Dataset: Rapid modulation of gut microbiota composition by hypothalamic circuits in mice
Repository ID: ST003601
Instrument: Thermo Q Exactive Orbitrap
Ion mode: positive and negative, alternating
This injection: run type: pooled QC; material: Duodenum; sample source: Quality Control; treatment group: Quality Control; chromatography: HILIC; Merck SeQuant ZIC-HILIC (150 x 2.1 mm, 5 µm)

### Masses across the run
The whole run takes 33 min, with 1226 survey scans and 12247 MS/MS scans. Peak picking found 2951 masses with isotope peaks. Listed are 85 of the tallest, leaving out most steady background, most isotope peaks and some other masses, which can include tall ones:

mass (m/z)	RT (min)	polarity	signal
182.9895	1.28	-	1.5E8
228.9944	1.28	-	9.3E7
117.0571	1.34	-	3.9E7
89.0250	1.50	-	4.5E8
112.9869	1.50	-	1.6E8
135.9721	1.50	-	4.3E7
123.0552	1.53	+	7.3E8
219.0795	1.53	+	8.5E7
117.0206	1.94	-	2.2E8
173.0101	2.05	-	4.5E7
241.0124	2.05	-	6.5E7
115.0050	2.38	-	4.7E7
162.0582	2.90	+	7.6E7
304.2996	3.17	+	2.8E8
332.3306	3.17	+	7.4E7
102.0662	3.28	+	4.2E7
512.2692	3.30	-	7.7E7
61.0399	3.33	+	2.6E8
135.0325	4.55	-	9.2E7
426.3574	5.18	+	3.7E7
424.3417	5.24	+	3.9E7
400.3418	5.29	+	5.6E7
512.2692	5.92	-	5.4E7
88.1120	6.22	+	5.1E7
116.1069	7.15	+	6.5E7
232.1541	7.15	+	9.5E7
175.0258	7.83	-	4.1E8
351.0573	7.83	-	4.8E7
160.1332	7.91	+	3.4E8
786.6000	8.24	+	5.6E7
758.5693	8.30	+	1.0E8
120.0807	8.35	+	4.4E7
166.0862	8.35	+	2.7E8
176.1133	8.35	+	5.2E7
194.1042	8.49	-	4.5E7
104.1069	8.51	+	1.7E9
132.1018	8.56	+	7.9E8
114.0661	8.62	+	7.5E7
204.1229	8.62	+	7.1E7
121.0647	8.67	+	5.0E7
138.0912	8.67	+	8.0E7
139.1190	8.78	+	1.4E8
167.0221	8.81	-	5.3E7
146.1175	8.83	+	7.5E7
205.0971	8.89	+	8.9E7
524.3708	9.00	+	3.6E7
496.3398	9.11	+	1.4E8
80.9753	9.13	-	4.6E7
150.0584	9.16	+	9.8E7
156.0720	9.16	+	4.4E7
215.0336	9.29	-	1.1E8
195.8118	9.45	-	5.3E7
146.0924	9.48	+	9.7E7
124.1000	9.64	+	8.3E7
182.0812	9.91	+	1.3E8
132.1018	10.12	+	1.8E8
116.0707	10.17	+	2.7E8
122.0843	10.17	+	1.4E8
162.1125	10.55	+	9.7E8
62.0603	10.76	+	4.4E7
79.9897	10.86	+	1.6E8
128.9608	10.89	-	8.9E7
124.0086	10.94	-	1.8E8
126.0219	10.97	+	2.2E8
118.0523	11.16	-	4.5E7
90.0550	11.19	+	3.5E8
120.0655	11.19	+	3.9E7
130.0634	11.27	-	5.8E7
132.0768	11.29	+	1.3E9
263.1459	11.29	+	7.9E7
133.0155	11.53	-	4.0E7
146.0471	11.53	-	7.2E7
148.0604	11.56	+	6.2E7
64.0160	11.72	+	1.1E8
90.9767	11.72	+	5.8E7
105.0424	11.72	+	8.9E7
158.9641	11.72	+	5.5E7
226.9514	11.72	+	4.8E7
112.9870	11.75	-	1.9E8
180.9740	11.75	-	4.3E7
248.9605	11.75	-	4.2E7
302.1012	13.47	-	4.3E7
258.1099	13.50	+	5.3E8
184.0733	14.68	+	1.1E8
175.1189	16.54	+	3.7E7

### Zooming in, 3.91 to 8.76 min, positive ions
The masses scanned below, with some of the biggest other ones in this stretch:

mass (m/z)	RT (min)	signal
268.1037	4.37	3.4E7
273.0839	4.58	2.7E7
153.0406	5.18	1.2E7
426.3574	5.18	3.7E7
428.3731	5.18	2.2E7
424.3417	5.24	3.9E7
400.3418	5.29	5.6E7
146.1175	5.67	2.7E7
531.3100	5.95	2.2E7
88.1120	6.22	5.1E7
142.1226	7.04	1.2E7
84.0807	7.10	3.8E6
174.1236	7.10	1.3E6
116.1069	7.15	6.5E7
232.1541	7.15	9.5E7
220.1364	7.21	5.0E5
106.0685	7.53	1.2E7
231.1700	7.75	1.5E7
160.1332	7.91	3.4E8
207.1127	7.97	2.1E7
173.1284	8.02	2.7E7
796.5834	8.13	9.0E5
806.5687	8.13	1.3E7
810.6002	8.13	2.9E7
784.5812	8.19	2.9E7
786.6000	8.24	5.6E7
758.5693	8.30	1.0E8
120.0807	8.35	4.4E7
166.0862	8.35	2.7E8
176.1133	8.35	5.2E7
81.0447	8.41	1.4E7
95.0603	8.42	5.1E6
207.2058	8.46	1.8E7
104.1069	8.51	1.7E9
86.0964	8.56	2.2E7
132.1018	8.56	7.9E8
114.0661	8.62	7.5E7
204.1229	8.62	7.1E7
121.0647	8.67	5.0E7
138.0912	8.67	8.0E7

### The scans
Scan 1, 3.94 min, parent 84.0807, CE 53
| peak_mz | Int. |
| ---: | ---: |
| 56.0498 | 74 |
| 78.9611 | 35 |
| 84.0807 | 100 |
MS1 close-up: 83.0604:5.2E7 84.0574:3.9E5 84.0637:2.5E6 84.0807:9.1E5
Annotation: The ion is C5H10N+. This scan alone may not settle the call. The spectrum may be mixed.
Peak formulas, by exact mass: 84.0807 C5H10N+ (precursor); 56.0498 C3H6N+
Candidates for C5H11NO [M+H-H2O]+, with the chance of each: Isovaleramide, CC(C)CC(N)=O (18%); N-Butylformamide, CCCCNC=O (4%); not listed (78%)

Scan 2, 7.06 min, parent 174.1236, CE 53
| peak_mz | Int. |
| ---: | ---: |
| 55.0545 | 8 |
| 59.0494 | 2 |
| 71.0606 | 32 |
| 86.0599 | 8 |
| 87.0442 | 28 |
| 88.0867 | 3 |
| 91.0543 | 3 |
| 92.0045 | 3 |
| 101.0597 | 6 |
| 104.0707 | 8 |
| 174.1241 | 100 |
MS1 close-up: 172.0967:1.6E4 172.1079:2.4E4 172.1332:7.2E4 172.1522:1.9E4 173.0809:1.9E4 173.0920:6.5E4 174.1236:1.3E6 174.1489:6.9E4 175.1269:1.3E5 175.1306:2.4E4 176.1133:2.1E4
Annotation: Likely formula C7H15N3O2 ([M+H]+, ion C7H16N3O2+).
Peak formulas, by exact mass: 174.1241 C7H16N3O2+ (precursor); 104.0707 C4H10NO2+; 101.0597 C5H9O2+; 88.0867 C3H10N3+; 87.0442 C4H7O2+; 86.0599 C4H8NO+; 71.0606 C3H7N2+; 59.0494 C3H7O+; 55.0545 C4H7+
Candidates for C7H15N3O2 [M+H]+, with the chance of each: 4-[[amino(dimethylamino)methylidene]amino]butanoic acid, CN(C)C(N)=NCCCC(=O)O (13%); not listed (87%)

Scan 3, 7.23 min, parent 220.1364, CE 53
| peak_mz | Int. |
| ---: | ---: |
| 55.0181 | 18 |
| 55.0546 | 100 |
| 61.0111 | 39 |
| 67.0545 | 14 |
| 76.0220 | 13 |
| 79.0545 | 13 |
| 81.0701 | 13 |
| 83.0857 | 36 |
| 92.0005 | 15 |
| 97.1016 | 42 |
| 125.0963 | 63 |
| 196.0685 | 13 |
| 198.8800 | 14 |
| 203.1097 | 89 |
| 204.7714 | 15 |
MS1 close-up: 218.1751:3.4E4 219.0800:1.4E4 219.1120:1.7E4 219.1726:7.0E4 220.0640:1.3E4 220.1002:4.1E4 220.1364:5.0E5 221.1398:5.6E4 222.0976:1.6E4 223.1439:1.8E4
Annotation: The ion is C10H22NO2S+.
Peak formulas, by exact mass: 203.1097 C10H19O2S+; 125.0963 C8H13O+; 97.1016 C7H13+; 83.0857 C6H11+; 81.0701 C6H9+; 79.0545 C6H7+; 76.0220 C2H6NS+; 67.0545 C5H7+; 61.0111 C2H5S+; 55.0546 C4H7+; 55.0181 C3H3O+

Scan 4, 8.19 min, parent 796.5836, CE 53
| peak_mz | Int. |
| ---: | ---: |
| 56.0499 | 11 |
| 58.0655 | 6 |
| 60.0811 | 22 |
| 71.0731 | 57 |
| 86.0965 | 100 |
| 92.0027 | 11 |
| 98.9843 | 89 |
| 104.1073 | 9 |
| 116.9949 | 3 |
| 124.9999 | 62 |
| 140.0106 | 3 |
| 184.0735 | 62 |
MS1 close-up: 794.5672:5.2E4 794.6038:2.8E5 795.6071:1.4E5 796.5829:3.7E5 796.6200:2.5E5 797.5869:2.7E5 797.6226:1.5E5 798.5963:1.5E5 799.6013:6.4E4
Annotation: The ion is C45H83NO8P+. Class: Glycerophospholipids.
Peak formulas, by exact mass: 184.0735 C5H15NO4P+; 124.9999 C2H6O4P+; 104.1073 C5H14NO+; 98.9843 H4O4P+; 86.0965 C5H12N+; 60.0811 C3H10N+; 58.0655 C3H8N+; 56.0499 C3H6N+

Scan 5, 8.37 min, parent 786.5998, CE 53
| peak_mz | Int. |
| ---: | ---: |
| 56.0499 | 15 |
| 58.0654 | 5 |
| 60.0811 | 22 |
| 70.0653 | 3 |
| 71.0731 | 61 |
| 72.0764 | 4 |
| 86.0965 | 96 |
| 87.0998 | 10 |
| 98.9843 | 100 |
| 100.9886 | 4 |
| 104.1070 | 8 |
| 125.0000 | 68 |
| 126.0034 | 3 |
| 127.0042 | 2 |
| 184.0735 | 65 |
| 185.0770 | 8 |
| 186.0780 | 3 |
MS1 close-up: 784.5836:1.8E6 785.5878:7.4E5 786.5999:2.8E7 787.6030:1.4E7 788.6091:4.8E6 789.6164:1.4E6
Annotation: PC 36:2, C44H84NO8P, [M+H]+; phosphatidylcholine by its class-specific fragments. Only the total of carbons and double bonds is known.
Peak formulas, by exact mass: 184.0735 C5H15NO4P+; 125.0000 C2H6O4P+; 104.1070 C5H14NO+; 98.9843 H4O4P+; 86.0965 C5H12N+; 60.0811 C3H10N+; 58.0654 C3H8N+; 56.0499 C3H6N+

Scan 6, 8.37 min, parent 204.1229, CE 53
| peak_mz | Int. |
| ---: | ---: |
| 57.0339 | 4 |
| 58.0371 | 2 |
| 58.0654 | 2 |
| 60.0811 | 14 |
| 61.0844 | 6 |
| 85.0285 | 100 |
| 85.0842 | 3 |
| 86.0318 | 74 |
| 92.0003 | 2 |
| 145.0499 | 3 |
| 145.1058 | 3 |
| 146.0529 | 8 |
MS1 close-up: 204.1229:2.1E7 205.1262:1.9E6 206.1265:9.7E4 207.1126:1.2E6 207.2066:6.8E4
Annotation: The ion is C9H18NO4+. Class: Fatty Acyls.
Peak formulas, by exact mass: 85.0285 C4H5O2+; 60.0811 C3H10N+

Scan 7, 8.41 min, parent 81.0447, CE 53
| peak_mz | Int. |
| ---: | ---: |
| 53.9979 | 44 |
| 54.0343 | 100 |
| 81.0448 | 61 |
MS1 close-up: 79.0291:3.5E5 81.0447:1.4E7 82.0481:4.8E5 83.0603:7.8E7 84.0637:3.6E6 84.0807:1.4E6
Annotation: Likely formula C4H4N2 ([M+H]+, ion C4H5N2+).
Peak formulas, by exact mass: 81.0448 C4H5N2+ (precursor); 54.0343 C3H4N+

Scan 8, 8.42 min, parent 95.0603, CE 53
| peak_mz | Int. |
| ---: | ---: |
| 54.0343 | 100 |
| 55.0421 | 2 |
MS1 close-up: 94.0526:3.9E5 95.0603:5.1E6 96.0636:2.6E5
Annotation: The ion is C5H7N2+.
Peak formulas, by exact mass: 54.0343 C3H4N+

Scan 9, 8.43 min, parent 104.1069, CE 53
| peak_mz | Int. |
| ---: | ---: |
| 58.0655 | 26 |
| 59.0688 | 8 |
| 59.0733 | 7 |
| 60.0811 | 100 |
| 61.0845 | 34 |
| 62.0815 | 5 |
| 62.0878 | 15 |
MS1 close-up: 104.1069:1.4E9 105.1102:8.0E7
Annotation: C5H14NO, seen as [M]+; assigned to Choline, C[N+](C)(C)CCO. Class: Organonitrogen compounds.
Peak formulas, by exact mass: 60.0811 C3H10N+ protonated trimethylamine; 58.0655 C3H8N+ dimethyliminium
Candidates for C5H14NO [M]+, with the chance of each: Choline, C[N+](C)(C)CCO (94%); not listed (6%)

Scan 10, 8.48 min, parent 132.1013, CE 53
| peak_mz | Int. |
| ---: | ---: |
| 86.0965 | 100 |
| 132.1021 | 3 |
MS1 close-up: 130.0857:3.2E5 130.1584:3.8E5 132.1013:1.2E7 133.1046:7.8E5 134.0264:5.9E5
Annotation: The ion is C6H14NO2+. Class: Carboxylic acids and derivatives.
Peak formulas, by exact mass: 132.1021 C6H14NO2+ (precursor); 86.0965 C5H12N+

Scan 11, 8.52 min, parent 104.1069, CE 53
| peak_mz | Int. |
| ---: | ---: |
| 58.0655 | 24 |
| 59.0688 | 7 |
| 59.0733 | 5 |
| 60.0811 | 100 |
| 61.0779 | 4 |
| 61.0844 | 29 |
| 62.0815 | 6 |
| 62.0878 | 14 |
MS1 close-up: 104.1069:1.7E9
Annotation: C5H14NO, seen as [M]+; assigned to Choline, C[N+](C)(C)CCO. Class: Organonitrogen compounds.
Peak formulas, by exact mass: 60.0811 C3H10N+ protonated trimethylamine; 58.0655 C3H8N+ dimethyliminium
Candidates for C5H14NO [M]+, with the chance of each: Choline, C[N+](C)(C)CCO (94%); not listed (6%)

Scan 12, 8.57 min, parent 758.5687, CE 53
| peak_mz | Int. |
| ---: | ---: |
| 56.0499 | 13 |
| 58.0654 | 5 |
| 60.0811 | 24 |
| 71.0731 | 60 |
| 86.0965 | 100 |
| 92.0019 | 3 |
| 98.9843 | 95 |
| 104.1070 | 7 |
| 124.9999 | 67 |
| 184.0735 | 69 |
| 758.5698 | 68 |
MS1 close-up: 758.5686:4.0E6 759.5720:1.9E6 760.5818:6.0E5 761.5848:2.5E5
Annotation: Lipid: PC 34:2 (C42H80NO8P, [M+H]+).
Peak formulas, by exact mass: 758.5698 C42H81NO8P+ (precursor); 184.0735 C5H15NO4P+; 124.9999 C2H6O4P+; 104.1070 C5H14NO+; 98.9843 H4O4P+; 86.0965 C5H12N+; 60.0811 C3H10N+; 58.0654 C3H8N+; 56.0499 C3H6N+

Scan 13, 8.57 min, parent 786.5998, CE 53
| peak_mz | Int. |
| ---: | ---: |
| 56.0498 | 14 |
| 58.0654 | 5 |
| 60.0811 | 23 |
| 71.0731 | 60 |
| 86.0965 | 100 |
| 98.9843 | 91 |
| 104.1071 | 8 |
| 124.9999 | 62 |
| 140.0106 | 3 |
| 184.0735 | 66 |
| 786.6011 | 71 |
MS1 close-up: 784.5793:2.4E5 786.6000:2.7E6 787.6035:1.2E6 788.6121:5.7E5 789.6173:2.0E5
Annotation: phosphatidylcholine; PC 36:2; C44H84NO8P; [M+H]+.
Peak formulas, by exact mass: 786.6011 C44H85NO8P+ (precursor); 184.0735 C5H15NO4P+; 124.9999 C2H6O4P+; 104.1071 C5H14NO+; 98.9843 H4O4P+; 86.0965 C5H12N+; 60.0811 C3H10N+; 58.0654 C3H8N+; 56.0498 C3H6N+

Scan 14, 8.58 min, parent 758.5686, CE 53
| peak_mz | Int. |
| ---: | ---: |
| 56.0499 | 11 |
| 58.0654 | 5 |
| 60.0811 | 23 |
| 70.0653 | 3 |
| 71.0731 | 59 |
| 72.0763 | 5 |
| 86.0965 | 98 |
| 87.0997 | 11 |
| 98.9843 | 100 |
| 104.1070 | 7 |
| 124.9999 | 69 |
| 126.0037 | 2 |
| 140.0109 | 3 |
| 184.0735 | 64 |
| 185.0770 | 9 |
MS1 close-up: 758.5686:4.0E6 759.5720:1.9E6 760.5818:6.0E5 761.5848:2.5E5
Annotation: [M+H]+ of PC 34:2, C42H80NO8P (rule-based lipid annotation).
Peak formulas, by exact mass: 184.0735 C5H15NO4P+; 124.9999 C2H6O4P+; 104.1070 C5H14NO+; 98.9843 H4O4P+; 86.0965 C5H12N+; 60.0811 C3H10N+; 58.0654 C3H8N+; 56.0499 C3H6N+

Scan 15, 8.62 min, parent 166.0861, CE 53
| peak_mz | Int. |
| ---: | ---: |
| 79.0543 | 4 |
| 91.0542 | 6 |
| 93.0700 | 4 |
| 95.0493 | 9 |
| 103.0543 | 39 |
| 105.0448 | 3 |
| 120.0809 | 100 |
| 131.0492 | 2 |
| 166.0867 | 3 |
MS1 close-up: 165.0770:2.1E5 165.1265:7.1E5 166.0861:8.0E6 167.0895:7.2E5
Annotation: C9H11NO2, seen as [M+H]+. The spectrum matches Phenylalanine, NC(Cc1ccccc1)C(=O)O (MSI level 2). Compound class: Organic acids and derivatives > Carboxylic acids and derivatives.
Peak formulas, by exact mass: 166.0867 C9H12NO2+ (precursor); 120.0809 C8H10N+ phenylalanine immonium; 103.0543 C8H7+; 95.0493 C6H7O+; 93.0700 C7H9+; 91.0542 C7H7+ benzyl/tropylium; 79.0543 C6H7+

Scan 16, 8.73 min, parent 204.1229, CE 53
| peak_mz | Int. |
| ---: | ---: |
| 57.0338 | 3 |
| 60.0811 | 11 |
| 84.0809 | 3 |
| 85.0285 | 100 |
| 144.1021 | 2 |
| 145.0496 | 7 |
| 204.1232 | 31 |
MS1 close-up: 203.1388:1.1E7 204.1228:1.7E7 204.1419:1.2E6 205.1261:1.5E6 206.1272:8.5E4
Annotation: Acetylcarnitine, C9H17NO4, [M+H]+, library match (level 2). SMILES CC(=O)OC(CC(=O)[O-])C[N+](C)(C)C. (Fatty Acyls).
Peak formulas, by exact mass: 204.1232 C9H18NO4+ (precursor); 145.0496 C6H9O4+; 144.1021 C7H14NO2+; 85.0285 C4H5O2+ acylcarnitine marker; 84.0809 C5H10N+; 60.0811 C3H10N+ protonated trimethylamine; 57.0338 C3H5O+

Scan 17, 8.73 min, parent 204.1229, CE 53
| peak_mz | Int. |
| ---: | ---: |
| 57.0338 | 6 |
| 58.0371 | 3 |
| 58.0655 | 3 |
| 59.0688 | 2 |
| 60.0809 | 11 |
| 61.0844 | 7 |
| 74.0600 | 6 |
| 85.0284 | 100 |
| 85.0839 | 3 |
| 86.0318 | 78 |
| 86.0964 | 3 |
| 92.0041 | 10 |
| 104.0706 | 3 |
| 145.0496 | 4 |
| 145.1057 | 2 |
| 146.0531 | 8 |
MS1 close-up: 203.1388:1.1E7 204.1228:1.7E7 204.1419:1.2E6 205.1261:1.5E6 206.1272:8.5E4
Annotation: The ion is C9H18NO4+. Class: Fatty Acyls.
Peak formulas, by exact mass: 145.0496 C6H9O4+; 85.0284 C4H5O2+; 74.0600 C3H8NO+; 60.0809 C3H10N+; 57.0338 C3H5O+

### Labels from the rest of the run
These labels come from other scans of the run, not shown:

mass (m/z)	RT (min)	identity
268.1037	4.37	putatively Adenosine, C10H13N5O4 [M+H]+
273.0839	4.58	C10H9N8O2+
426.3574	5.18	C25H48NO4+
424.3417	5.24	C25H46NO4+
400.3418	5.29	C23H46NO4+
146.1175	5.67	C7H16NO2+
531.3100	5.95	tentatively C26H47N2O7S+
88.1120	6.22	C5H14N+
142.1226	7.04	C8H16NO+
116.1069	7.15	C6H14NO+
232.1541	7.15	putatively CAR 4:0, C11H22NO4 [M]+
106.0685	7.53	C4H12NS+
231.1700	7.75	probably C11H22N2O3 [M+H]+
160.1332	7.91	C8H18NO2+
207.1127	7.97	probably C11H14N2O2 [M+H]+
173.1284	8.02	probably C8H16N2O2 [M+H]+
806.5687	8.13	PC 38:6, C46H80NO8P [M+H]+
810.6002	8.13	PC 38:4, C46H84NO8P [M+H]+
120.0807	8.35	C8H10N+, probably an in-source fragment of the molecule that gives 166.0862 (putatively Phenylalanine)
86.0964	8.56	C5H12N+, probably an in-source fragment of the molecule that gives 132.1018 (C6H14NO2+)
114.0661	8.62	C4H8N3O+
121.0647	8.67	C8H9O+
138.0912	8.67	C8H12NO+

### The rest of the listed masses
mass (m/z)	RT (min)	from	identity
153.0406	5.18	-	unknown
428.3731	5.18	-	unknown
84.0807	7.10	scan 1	probably C5H10N+ (the spectrum may be mixed)
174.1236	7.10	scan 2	probably C7H15N3O2 [M+H]+
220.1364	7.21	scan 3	C10H22NO2S+
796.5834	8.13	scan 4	C45H83NO8P+
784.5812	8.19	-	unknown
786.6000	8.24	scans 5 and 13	PC 36:2, C44H84NO8P [M+H]+
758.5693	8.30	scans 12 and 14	PC 34:2, C42H80NO8P [M+H]+
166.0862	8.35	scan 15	putatively Phenylalanine, C9H11NO2 [M+H]+
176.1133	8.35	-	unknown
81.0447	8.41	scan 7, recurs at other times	probably C4H4N2 [M+H]+ (perhaps background, or a peak's tail)
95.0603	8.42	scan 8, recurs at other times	C5H7N2+ (perhaps background, or a peak's tail)
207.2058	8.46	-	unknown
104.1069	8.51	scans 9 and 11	Choline, C5H14NO [M]+
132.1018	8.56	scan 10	C6H14NO2+
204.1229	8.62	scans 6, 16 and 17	putatively Acetylcarnitine, C9H17NO4 [M+H]+

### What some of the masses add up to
- At 8.35 min, 2 masses probably come from one molecule, putatively Phenylalanine (C9H11NO2): 166.0862 [M+H]+ and 120.0807 fragment.